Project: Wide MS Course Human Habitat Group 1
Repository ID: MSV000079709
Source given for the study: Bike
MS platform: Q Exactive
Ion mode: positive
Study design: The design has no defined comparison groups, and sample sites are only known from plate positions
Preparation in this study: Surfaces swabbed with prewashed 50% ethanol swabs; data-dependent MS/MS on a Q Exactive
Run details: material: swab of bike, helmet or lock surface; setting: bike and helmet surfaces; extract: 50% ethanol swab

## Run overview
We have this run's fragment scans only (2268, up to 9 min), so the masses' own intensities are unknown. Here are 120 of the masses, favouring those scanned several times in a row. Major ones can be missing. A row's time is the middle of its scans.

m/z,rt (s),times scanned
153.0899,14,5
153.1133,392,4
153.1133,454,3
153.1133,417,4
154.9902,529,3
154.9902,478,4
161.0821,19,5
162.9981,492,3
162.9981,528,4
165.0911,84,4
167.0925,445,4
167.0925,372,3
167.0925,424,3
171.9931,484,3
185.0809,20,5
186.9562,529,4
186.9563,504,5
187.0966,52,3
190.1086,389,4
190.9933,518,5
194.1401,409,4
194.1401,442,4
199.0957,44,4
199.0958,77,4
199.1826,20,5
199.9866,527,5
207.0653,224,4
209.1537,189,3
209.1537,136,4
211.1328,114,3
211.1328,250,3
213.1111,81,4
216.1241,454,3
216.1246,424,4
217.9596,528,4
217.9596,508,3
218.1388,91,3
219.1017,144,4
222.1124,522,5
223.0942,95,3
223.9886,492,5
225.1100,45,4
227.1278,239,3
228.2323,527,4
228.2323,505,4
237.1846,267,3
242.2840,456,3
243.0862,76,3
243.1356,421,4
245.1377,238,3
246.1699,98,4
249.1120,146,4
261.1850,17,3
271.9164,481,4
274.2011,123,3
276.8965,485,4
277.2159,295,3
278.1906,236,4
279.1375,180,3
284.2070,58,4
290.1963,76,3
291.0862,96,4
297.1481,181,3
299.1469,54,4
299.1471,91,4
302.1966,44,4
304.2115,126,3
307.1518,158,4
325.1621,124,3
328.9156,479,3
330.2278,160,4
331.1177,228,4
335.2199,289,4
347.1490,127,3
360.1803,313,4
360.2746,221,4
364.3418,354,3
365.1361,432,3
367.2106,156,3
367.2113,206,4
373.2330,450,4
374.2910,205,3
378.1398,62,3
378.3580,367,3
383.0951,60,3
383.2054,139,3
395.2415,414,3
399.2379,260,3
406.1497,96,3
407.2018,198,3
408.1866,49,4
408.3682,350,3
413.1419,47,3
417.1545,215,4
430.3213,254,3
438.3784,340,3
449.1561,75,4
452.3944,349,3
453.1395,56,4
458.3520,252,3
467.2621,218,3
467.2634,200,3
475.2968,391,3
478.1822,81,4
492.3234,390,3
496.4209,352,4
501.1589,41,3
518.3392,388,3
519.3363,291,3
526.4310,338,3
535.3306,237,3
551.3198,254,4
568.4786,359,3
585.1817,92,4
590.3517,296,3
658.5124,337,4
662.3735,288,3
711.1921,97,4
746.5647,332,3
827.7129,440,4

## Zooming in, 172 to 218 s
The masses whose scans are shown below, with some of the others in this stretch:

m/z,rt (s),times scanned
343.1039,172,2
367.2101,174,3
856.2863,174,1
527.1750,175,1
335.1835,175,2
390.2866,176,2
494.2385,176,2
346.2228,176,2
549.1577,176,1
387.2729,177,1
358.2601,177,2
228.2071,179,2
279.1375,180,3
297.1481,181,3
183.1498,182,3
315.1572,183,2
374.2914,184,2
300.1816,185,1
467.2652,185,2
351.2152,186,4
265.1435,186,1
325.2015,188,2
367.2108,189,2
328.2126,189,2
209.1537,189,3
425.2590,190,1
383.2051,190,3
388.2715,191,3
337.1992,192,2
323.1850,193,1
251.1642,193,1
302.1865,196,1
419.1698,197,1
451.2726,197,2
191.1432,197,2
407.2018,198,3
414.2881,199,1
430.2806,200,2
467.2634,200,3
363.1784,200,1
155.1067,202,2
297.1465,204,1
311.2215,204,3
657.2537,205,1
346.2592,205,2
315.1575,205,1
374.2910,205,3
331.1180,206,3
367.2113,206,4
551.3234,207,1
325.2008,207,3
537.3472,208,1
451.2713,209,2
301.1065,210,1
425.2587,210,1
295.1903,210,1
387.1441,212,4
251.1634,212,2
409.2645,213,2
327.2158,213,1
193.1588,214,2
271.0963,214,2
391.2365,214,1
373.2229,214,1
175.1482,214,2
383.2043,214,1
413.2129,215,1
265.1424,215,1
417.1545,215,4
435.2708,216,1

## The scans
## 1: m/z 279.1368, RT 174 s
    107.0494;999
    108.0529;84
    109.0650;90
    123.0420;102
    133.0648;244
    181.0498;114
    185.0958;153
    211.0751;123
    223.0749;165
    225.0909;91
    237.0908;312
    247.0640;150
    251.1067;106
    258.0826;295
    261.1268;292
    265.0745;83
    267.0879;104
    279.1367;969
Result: Tentative composition C19H19O2+. This scan alone may not settle the call. Confidence 0.82.
Ranked candidates for C19H18O2 [M+H]+:
- Oc1ccc2cc1-c1cc(ccc1O)CCC=CC=CC2, p=0.15
- Oc1ccc2cc1Oc1ccc(cc1)CCC=CC=CC2, p=0.06
- something else, p=0.79
Peak assignments:
- m/z 107.0494 C7H7O+ loss of C12H12O
- m/z 109.0650 C7H9O+ loss of C12H10O
- m/z 133.0648 C9H9O+ loss of C10H10O
- m/z 185.0958 C13H13O+ loss of C6H6O
- m/z 211.0751 C14H11O2+ loss of C5H8
- m/z 223.0749 C15H11O2+ loss of C4H8
- m/z 225.0909 C15H13O2+ loss of C4H6
- m/z 237.0908 C16H13O2+ loss of C3H6
- m/z 251.1067 C17H15O2+ loss of C2H4
- m/z 261.1268 C19H17O+ loss of H2O
- m/z 279.1367 precursor

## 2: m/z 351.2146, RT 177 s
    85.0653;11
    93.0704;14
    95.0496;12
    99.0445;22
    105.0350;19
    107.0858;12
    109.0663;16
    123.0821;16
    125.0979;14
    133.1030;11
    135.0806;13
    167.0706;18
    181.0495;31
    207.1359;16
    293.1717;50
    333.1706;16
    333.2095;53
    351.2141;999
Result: Low-mass fragments fit 107.0858 C8H11+, 99.0445 C5H7O2+, 95.0496 C6H7O+, 93.0704 C7H9+, 85.0653 C5H9O+. No confident formula. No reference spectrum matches.

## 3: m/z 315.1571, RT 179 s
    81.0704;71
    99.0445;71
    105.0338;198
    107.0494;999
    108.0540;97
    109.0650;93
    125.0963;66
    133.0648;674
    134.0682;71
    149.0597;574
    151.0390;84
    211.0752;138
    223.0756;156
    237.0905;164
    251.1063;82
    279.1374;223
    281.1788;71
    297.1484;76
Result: Tentative composition C19H23O4+. This scan alone may not settle the call. Confidence 0.52.
Ranked candidates for C19H22O4 [M+H]+:
- Oc1ccc2cc1Oc1ccc(cc1)CCC(O)CC(O)CC2, p=0.14
- something else, p=0.86
Peak assignments:
- m/z 81.0704 C6H9+
- m/z 99.0445 C5H7O2+
- m/z 105.0338 C7H5O+
- m/z 107.0494 C7H7O+
- m/z 109.0650 C7H9O+
- m/z 133.0648 C9H9O+ loss of C10H14O3
- m/z 149.0597 C9H9O2+ loss of C10H14O2
- m/z 151.0390 C8H7O3+ loss of C11H16O
- m/z 211.0752 C14H11O2+ loss of C5H12O2
- m/z 237.0905 C16H13O2+
- m/z 251.1063 C17H15O2+
- m/z 279.1374 C19H19O2+ loss of 2 H2O
- m/z 297.1484 C19H21O3+ loss of H2O

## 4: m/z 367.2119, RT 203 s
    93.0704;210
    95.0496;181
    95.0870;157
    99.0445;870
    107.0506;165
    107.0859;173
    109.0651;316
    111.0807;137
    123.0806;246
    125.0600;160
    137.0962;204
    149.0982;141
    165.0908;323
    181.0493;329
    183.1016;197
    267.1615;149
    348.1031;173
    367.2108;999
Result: C20H31O6+; most likely C20H30O6 as [M+H]+. No structure assigned. This scan alone may not settle the call. Confidence 0.77.
Peak assignments:
- m/z 93.0704 C7H9+
- m/z 95.0496 C6H7O+
- m/z 99.0445 C5H7O2+
- m/z 107.0859 C8H11+
- m/z 109.0651 C7H9O+
- m/z 111.0807 C7H11O+
- m/z 125.0600 C7H9O2+
- m/z 137.0962 C9H13O+
- m/z 165.0908 C10H13O2+
- m/z 181.0493 C9H9O4+ loss of C11H22O2
- m/z 183.1016 C10H15O3+ loss of C10H16O3
- m/z 367.2108 precursor

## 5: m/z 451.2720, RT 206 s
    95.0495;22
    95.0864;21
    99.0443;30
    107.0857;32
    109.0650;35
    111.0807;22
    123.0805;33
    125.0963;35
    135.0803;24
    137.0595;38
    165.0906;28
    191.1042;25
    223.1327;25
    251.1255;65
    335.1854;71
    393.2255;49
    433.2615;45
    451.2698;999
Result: Mass differences fit H2O to 433.2615. Low-mass fragments fit 111.0807 C7H11O+, 109.0650 C7H9O+, 107.0857 C8H11+, 99.0443 C5H7O2+, 95.0864 C7H11+, 95.0495 C6H7O+. No confident formula. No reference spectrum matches.

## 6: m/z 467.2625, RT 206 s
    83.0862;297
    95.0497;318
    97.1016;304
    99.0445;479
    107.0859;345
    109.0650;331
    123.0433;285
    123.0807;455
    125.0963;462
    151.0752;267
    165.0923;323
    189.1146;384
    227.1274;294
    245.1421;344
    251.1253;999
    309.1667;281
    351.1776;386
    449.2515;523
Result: Mass differences fit H2O to 449.2515. Low-mass fragments fit 109.0650 C7H9O+, 107.0859 C8H11+, 99.0445 C5H7O2+, 97.1016 C7H13+, 95.0497 C6H7O+, 83.0862 C6H11+. No confident formula. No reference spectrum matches.

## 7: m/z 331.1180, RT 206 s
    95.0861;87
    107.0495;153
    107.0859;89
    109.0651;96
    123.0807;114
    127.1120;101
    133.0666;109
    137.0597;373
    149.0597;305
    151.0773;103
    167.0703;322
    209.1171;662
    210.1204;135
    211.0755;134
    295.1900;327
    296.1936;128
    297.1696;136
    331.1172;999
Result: Tentative composition C18H19O6+. This scan alone may not settle the call.

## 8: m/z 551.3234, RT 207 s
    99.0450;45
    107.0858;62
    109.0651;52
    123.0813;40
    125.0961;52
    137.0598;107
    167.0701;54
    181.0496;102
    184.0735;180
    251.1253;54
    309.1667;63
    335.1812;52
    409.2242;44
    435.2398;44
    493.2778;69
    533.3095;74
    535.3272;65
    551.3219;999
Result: Low-mass fragments fit 109.0651 C7H9O+, 107.0858 C8H11+. No confident formula. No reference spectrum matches.

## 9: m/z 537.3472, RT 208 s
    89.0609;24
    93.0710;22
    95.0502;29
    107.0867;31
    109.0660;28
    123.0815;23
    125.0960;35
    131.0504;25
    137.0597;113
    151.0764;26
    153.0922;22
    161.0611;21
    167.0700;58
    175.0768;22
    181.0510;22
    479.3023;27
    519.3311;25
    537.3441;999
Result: No confident formula. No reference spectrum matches.

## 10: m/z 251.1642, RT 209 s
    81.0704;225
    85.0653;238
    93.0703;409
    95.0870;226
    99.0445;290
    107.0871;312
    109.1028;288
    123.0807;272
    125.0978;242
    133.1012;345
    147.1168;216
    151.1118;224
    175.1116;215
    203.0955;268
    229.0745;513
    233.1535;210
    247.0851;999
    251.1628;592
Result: Mass differences fit H2O to 233.1535. Low-mass fragments fit 151.1118 C10H15O+, 147.1168 C11H15+, 133.1012 C10H13+, 99.0445 C5H7O2+, 93.0703 C7H9+, 85.0653 C5H9O+, 81.0704 C6H9+. No confident formula. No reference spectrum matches.

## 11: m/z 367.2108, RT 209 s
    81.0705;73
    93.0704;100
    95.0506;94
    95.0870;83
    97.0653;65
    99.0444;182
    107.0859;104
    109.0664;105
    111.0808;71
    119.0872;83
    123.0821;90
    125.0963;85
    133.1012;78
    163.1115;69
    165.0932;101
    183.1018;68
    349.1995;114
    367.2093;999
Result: Mass differences fit H2O to 349.1995. Low-mass fragments fit 133.1012 C10H13+, 111.0808 C7H11O+, 107.0859 C8H11+, 99.0444 C5H7O2+, 97.0653 C6H9O+, 93.0704 C7H9+, 81.0705 C6H9+. No confident formula. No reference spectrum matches.

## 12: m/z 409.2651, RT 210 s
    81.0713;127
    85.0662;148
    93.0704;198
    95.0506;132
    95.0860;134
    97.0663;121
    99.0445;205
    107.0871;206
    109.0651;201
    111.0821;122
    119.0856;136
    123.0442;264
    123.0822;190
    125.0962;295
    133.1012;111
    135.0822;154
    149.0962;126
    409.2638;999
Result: Low-mass fragments fit 149.0962 C10H13O+, 133.1012 C10H13+, 123.0442 C7H7O2+, 119.0856 C9H11+, 109.0651 C7H9O+, 99.0445 C5H7O2+, 95.0860 C7H11+, 93.0704 C7H9+. No confident formula. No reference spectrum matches.

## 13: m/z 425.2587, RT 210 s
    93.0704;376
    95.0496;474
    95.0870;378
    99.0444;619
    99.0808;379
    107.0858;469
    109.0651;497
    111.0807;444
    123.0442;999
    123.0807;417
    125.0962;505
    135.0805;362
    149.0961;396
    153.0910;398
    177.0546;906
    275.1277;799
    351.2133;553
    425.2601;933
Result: Low-mass fragments fit 123.0442 C7H7O2+, 111.0807 C7H11O+, 109.0651 C7H9O+, 107.0858 C8H11+, 99.0808 C6H11O+, 99.0444 C5H7O2+, 95.0496 C6H7O+, 93.0704 C7H9+. No confident formula. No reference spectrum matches.

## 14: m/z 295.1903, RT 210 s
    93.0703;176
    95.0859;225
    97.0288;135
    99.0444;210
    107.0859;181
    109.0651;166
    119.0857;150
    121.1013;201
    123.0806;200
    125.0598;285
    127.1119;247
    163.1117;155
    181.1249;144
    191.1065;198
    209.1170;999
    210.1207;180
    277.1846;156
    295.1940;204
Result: C17H27O4+; most likely C17H26O4 as [M+H]+. No structure assigned. Confidence 0.89.
Peak assignments:
- m/z 93.0703 C7H9+
- m/z 95.0859 C7H11+
- m/z 97.0288 C5H5O2+ loss of C12H22O2
- m/z 99.0444 C5H7O2+ loss of C12H20O2
- m/z 107.0859 C8H11+ loss of C9H16O4
- m/z 109.0651 C7H9O+ loss of C10H18O3
- m/z 119.0857 C9H11+ loss of C8H16O4
- m/z 125.0598 C7H9O2+ loss of C10H18O2
- m/z 127.1119 C8H15O+ loss of C9H12O3
- m/z 163.1117 C11H15O+ loss of C6H12O3
- m/z 191.1065 C12H15O2+ loss of C5H12O2
- m/z 209.1170 C12H17O3+ loss of C5H10O
- m/z 295.1940 precursor

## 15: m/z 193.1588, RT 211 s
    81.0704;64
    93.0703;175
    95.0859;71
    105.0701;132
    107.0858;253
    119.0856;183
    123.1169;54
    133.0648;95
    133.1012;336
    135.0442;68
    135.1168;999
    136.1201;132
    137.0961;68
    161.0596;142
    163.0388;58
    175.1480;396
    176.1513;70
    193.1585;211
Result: C13H21O+; most likely C13H20O as [M+H]+. No structure assigned. Confidence 0.80.
Ranked candidates for C13H20O [M+H]+:
- Ionone, CC(=O)C=CC1C(C)=CCCC1(C)C, p=0.10
- 1-(3-methyl-6-prop-1-en-2-ylcyclohex-2-en-1-yl)propan-2-one, C=C(C)C1CCC(C)=CC1CC(C)=O, p=0.05
- pseudoionone, CC(=O)C=CC=C(C)CCC=C(C)C, p=0.04
- something else, p=0.81
Peak assignments:
- m/z 81.0704 C6H9+ loss of C7H12O
- m/z 93.0703 C7H9+ loss of C6H12O
- m/z 95.0859 C7H11+ loss of C6H10O
- m/z 105.0701 C8H9+ loss of C5H12O
- m/z 107.0858 C8H11+ loss of C5H10O
- m/z 119.0856 C9H11+ loss of C4H10O
- m/z 123.1169 C9H15+ loss of C4H6O
- m/z 133.1012 C10H13+ loss of C3H8O
- m/z 135.1168 C10H15+ loss of C3H6O
- m/z 137.0961 C9H13O+ loss of C4H8
- m/z 175.1480 C13H19+ loss of H2O
- m/z 193.1585 precursor

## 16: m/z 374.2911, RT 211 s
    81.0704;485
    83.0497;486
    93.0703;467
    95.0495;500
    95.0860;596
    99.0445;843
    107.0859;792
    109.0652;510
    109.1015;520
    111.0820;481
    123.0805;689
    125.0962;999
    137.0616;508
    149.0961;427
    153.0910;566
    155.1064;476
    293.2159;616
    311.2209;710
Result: Tentative composition C20H40NO5+. The call may need more than this one scan. Confidence 0.53.
Peak assignments:
- m/z 81.0704 C6H9+
- m/z 83.0497 C5H7O+
- m/z 93.0703 C7H9+
- m/z 95.0495 C6H7O+
- m/z 95.0860 C7H11+
- m/z 99.0445 C5H7O2+
- m/z 107.0859 C8H11+
- m/z 109.0652 C7H9O+
- m/z 109.1015 C8H13+
- m/z 149.0961 C10H13O+
- m/z 153.0910 C9H13O2+
- m/z 155.1064 C9H15O2+
- m/z 311.2209 C18H31O4+

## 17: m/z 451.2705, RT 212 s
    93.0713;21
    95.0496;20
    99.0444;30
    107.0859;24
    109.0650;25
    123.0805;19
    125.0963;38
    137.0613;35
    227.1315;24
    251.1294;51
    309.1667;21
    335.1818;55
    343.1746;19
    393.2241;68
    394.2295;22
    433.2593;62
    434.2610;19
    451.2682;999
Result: Mass differences fit H2O to 433.2593. Low-mass fragments fit 109.0650 C7H9O+, 107.0859 C8H11+, 99.0444 C5H7O2+, 95.0496 C6H7O+. No confident formula. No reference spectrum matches.

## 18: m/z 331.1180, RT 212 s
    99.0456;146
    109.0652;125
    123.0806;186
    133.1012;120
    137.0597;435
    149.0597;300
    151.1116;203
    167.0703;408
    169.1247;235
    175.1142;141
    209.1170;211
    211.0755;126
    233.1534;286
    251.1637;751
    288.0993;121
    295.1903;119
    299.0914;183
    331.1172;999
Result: Composition C18H19O6+; not identified further. This scan alone may not settle the call. Confidence 0.91.
Peak assignments:
- m/z 109.0652 C7H9O+
- m/z 133.1012 C10H13+ loss of C8H6O6
- m/z 137.0597 C8H9O2+ loss of C10H10O4
- m/z 149.0597 C9H9O2+ loss of C9H10O4
- m/z 151.1116 C10H15O+ loss of C8H4O5
- m/z 167.0703 C9H11O3+ loss of C9H8O3
- m/z 211.0755 C14H11O2+ loss of C4H8O4
- m/z 288.0993 C16H16O5+•
- m/z 299.0914 C17H15O5+ loss of CH4O
- m/z 331.1172 precursor

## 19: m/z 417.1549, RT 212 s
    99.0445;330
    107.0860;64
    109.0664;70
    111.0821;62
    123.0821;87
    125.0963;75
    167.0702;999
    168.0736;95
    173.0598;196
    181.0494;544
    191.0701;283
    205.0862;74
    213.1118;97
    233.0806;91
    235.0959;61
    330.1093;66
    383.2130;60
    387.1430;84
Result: C22H25O8+; most likely C22H24O8 as [M+H]+. No structure assigned. Confidence 0.80.
Ranked candidates:
- COc1cc(C2OCC3C(c4cc(OC)c5c(c4)OCO5)OCC23)cc(OC)c1O as [M+H]+, p=0.07
- COc1cc(C2OCC3C(c4cc(OC)c(O)c(OC)c4)OCC23)cc(C=O)c1O as [M+H]+, p=0.04
- Ciwujiatone, COc1cc(C(=O)C2COC(c3cc(OC)c(O)c(OC)c3)C2CO)cc(OC)c1O as [M+H-H2O]+, p=0.04
- 1-Acetoxypinoresinol, COc1cc(C2OCC3(OC(C)=O)C(c4ccc(O)c(OC)c4)OCC23)ccc1O as [M+H]+, p=0.04
- something else, p=0.81
Peak assignments:
- m/z 99.0445 C5H7O2+
- m/z 107.0860 C8H11+
- m/z 167.0702 C9H11O3+
- m/z 173.0598 C11H9O2+
- m/z 181.0494 C9H9O4+
- m/z 191.0701 C11H11O3+
- m/z 205.0862 C12H13O3+
- m/z 213.1118 C11H17O4+
- m/z 233.0806 C13H13O4+ loss of C9H12O4
- m/z 235.0959 C13H15O4+ loss of C9H10O4
- m/z 387.1430 C21H23O7+ loss of CH2O

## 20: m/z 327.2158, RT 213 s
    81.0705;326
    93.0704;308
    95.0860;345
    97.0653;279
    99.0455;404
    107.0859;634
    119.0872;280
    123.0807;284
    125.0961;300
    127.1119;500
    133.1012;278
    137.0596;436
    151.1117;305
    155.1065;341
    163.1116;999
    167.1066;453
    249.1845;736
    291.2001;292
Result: C18H31O5+; most likely C18H30O5 as [M+H]+. No structure assigned. Confidence 0.82.
Peak assignments:
- m/z 81.0705 C6H9+
- m/z 93.0704 C7H9+
- m/z 95.0860 C7H11+
- m/z 97.0653 C6H9O+
- m/z 107.0859 C8H11+
- m/z 127.1119 C8H15O+
- m/z 133.1012 C10H13+ loss of C8H18O5
- m/z 137.0596 C8H9O2+ loss of C10H22O3
- m/z 151.1117 C10H15O+ loss of C8H16O4
- m/z 155.1065 C9H15O2+ loss of C9H16O3
- m/z 163.1116 C11H15O+ loss of C7H16O4
- m/z 167.1066 C10H15O2+ loss of C8H16O3
- m/z 249.1845 C16H25O2+ loss of C2H6O3

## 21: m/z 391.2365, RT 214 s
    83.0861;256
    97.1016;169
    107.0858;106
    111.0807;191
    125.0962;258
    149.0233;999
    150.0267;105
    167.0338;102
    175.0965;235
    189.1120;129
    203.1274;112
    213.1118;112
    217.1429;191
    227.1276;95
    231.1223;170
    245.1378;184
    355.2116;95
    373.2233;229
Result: Low-mass fragments fit 111.0807 C7H11O+, 107.0858 C8H11+, 97.1016 C7H13+, 83.0861 C6H11+. Ranked ion formulas (unconfirmed): C17H35N4O4S+, score 0.09. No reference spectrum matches.

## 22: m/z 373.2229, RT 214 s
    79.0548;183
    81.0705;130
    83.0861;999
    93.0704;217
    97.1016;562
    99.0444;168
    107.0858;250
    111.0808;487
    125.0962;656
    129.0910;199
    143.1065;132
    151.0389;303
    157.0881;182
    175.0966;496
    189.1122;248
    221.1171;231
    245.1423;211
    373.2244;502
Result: Tentative composition C19H33O7+. This scan alone may not settle the call. Confidence 0.82.
Peak assignments:
- m/z 79.0548 C6H7+
- m/z 81.0705 C6H9+
- m/z 83.0861 C6H11+
- m/z 93.0704 C7H9+
- m/z 97.1016 C7H13+
- m/z 99.0444 C5H7O2+
- m/z 107.0858 C8H11+
- m/z 111.0808 C7H11O+
- m/z 129.0910 C7H13O2+
- m/z 143.1065 C8H15O2+
- m/z 151.0389 C8H7O3+
- m/z 175.0966 C8H15O4+ loss of C11H18O3
- m/z 189.1122 C9H17O4+ loss of C10H16O3
- m/z 373.2244 precursor

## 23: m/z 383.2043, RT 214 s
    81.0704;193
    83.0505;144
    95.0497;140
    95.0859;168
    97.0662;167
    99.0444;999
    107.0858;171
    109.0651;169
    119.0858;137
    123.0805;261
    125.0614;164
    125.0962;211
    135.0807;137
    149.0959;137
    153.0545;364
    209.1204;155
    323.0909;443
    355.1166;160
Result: [M+Na]+ of C18H32O7; best candidate, uncertain: Tributyl citrate, CCCCOC(=O)CC(O)(CC(=O)OCCCC)C(=O)OCCCC. The call may need more than this one scan. Confidence 0.52.
Ranked candidates for C18H32O7 [M+Na]+:
- Tributyl citrate, CCCCOC(=O)CC(O)(CC(=O)OCCCC)C(=O)OCCCC, p=0.52
- something else, p=0.48
Peak assignments:
- m/z 81.0704 C6H9+
- m/z 95.0497 C6H7O+
- m/z 95.0859 C7H11+
- m/z 99.0444 C5H7O2+
- m/z 107.0858 C8H11+
- m/z 109.0651 C7H9O+
- m/z 119.0858 C9H11+
- m/z 149.0959 C10H13O+
- m/z 153.0545 C8H9O3+

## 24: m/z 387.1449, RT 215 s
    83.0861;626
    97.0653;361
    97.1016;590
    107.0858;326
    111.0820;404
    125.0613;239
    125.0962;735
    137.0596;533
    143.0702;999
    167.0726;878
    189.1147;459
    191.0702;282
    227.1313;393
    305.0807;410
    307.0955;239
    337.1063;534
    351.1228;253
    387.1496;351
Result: Composition C21H23O7+; not identified further. This scan alone may not settle the call. Confidence 0.92.
Peak assignments:
- m/z 83.0861 C6H11+
- m/z 97.0653 C6H9O+
- m/z 97.1016 C7H13+
- m/z 107.0858 C8H11+
- m/z 137.0596 C8H9O2+
- m/z 143.0702 C7H11O3+
- m/z 191.0702 C11H11O3+ loss of C10H12O4
- m/z 305.0807 C19H13O4+
- m/z 307.0955 C19H15O4+
- m/z 337.1063 C20H17O5+
- m/z 351.1228 C21H19O5+ loss of 2 H2O

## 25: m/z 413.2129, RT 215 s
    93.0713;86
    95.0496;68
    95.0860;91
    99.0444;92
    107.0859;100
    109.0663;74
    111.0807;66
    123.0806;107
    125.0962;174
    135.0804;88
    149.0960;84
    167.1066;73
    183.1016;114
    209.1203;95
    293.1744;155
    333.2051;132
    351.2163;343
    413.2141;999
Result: Low-mass fragments fit 111.0807 C7H11O+, 107.0859 C8H11+, 99.0444 C5H7O2+, 95.0860 C7H11+, 95.0496 C6H7O+. No confident formula. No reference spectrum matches.

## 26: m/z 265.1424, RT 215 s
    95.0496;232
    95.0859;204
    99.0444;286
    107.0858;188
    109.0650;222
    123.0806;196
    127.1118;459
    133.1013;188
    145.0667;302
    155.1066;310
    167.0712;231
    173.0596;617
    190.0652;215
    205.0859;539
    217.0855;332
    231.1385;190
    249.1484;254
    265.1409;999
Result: Mass differences fit C5H8O4 to 133.1013. Ranked ion formulas (unconfirmed): C15H21O4+, score 0.78. If C15H21O4+: peaks explained: 217.0855 C13H13O3+, 205.0859 C12H13O3+, 167.0712 C9H11O3+, 155.1066 C9H15O2+, 133.1013 C10H13+, 127.1118 C8H15O+, 109.0650 C7H9O+, 107.0858 C8H11+, 99.0444 C5H7O2+, 95.0859 C7H11+, 95.0496 C6H7O+. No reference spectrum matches.

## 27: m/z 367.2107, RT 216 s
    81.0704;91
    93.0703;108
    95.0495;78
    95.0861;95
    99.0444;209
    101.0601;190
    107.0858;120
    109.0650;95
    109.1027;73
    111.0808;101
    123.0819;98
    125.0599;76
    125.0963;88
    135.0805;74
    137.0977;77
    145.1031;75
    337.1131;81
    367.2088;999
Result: Ranked ion formulas (unconfirmed): C20H31O6+, score 0.82. If C20H31O6+: peaks explained: 125.0599 C7H9O2+, 111.0808 C7H11O+, 109.0650 C7H9O+, 107.0858 C8H11+, 101.0601 C5H9O2+, 99.0444 C5H7O2+, 95.0861 C7H11+, 95.0495 C6H7O+, 93.0703 C7H9+, 81.0704 C6H9+. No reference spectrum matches. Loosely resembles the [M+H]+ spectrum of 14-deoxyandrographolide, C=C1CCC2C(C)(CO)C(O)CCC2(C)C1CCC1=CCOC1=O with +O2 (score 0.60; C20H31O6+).

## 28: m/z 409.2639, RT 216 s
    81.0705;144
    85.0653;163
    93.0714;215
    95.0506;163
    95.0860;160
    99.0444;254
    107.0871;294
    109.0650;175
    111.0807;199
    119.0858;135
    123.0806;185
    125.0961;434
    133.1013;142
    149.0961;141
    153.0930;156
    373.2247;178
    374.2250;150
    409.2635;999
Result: Low-mass fragments fit 149.0961 C10H13O+, 133.1013 C10H13+, 119.0858 C9H11+, 111.0807 C7H11O+, 109.0650 C7H9O+, 99.0444 C5H7O2+, 95.0860 C7H11+, 85.0653 C5H9O+, 81.0705 C6H9+. No confident formula. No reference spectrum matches.

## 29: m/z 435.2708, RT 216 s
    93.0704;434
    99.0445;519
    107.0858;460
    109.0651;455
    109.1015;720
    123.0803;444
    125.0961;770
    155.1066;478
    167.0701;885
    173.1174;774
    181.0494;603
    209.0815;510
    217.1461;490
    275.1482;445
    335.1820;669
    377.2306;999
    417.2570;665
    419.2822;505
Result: Low-mass fragments fit 173.1174 C9H17O3+, 109.1015 C8H13+, 109.0651 C7H9O+, 107.0858 C8H11+, 99.0445 C5H7O2+, 93.0704 C7H9+. Ranked ion formulas (unconfirmed): C23H40NaO6+, score 0.19. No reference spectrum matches.

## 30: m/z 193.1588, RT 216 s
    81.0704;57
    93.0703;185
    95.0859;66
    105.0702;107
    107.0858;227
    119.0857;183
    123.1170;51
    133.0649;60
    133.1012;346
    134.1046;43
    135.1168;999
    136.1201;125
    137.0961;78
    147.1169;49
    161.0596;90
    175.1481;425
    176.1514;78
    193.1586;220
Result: C13H21O+; most likely C13H20O as [M+H]+. No structure assigned. Confidence 0.80.
Ranked candidates for C13H20O [M+H]+:
- Ionone, CC(=O)C=CC1C(C)=CCCC1(C)C, p=0.10
- 1-(3-methyl-6-prop-1-en-2-ylcyclohex-2-en-1-yl)propan-2-one, C=C(C)C1CCC(C)=CC1CC(C)=O, p=0.05
- pseudoionone, CC(=O)C=CC=C(C)CCC=C(C)C, p=0.04
- something else, p=0.81
Peak assignments:
- m/z 81.0704 C6H9+ loss of C7H12O
- m/z 93.0703 C7H9+ loss of C6H12O
- m/z 95.0859 C7H11+ loss of C6H10O
- m/z 105.0702 C8H9+ loss of C5H12O
- m/z 107.0858 C8H11+ loss of C5H10O
- m/z 119.0857 C9H11+ loss of C4H10O
- m/z 123.1170 C9H15+ loss of C4H6O
- m/z 133.1012 C10H13+ loss of C3H8O
- m/z 135.1168 C10H15+ loss of C3H6O
- m/z 137.0961 C9H13O+ loss of C4H8
- m/z 147.1169 C11H15+ loss of C2H6O
- m/z 175.1481 C13H19+ loss of H2O
- m/z 193.1586 precursor

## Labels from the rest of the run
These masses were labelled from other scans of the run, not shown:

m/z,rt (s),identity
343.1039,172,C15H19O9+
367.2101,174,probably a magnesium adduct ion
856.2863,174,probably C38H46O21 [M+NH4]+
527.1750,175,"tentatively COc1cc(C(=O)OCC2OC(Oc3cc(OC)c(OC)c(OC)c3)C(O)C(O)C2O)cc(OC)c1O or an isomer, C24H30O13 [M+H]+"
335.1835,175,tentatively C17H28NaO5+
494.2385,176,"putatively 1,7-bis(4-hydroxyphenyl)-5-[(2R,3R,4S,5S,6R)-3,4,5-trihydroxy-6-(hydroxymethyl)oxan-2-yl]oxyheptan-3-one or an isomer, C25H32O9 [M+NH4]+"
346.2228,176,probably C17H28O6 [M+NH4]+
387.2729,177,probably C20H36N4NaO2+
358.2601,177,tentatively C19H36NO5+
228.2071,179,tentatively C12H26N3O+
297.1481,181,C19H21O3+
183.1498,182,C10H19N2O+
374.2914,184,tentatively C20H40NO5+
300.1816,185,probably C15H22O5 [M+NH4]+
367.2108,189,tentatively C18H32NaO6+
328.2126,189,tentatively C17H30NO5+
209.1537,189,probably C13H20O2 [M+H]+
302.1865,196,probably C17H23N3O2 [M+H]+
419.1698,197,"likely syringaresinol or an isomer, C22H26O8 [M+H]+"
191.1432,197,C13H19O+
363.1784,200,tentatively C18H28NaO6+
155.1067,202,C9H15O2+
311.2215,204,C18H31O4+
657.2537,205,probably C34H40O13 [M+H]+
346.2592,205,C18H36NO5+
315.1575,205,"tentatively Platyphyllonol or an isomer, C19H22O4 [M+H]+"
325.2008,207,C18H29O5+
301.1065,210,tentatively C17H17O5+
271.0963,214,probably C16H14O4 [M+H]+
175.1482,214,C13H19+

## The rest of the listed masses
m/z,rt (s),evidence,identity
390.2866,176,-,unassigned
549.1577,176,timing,probably [M+Na]+ of the molecule that gives 527.1750 (C24H30O13)
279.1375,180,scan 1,tentatively C19H19O2+
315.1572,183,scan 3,tentatively C19H23O4+
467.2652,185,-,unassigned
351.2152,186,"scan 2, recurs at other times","unassigned (perhaps background, or a peak's tail)"
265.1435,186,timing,probably [M+H-H2O]+ of the molecule that gives 300.1816 (C15H22O5)
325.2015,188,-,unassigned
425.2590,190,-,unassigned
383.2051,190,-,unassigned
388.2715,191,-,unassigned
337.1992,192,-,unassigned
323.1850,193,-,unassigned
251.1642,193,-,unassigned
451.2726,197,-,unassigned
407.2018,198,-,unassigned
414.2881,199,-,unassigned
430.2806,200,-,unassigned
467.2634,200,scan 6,unassigned
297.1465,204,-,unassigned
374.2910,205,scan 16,tentatively C20H40NO5+
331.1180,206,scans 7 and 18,tentatively C18H19O6+
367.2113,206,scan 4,probably C20H30O6 [M+H]+
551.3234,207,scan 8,unassigned
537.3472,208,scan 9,unassigned
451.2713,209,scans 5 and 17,unassigned
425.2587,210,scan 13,unassigned
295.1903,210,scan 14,probably C17H26O4 [M+H]+
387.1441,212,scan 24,probably C21H23O7+
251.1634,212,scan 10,unassigned
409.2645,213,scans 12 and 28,unassigned
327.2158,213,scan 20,probably C18H30O5 [M+H]+
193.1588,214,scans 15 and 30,probably C13H20O [M+H]+
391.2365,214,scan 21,unassigned
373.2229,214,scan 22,tentatively C19H33O7+
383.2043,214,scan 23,"tentatively Tributyl citrate, C18H32O7 [M+Na]+, usually a lab contaminant"
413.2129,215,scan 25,unassigned
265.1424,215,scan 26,unassigned
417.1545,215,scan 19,probably C22H24O8 [M+H]+
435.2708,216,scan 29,unassigned

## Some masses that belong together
- At 175 s, 2 masses probably come from one molecule, tentatively COc1cc(C(=O)OCC2OC(Oc3cc(OC)c(OC)c(OC)c3)C(O)C(O)C2O)cc(OC)c1O or an isomer (C24H30O13): 527.1750 [M+H]+ and 549.1577 [M+Na]+.
- At 185 s, 2 masses probably come from one molecule, C15H22O5: 300.1816 [M+NH4]+ and 265.1435 [M+H-H2O]+.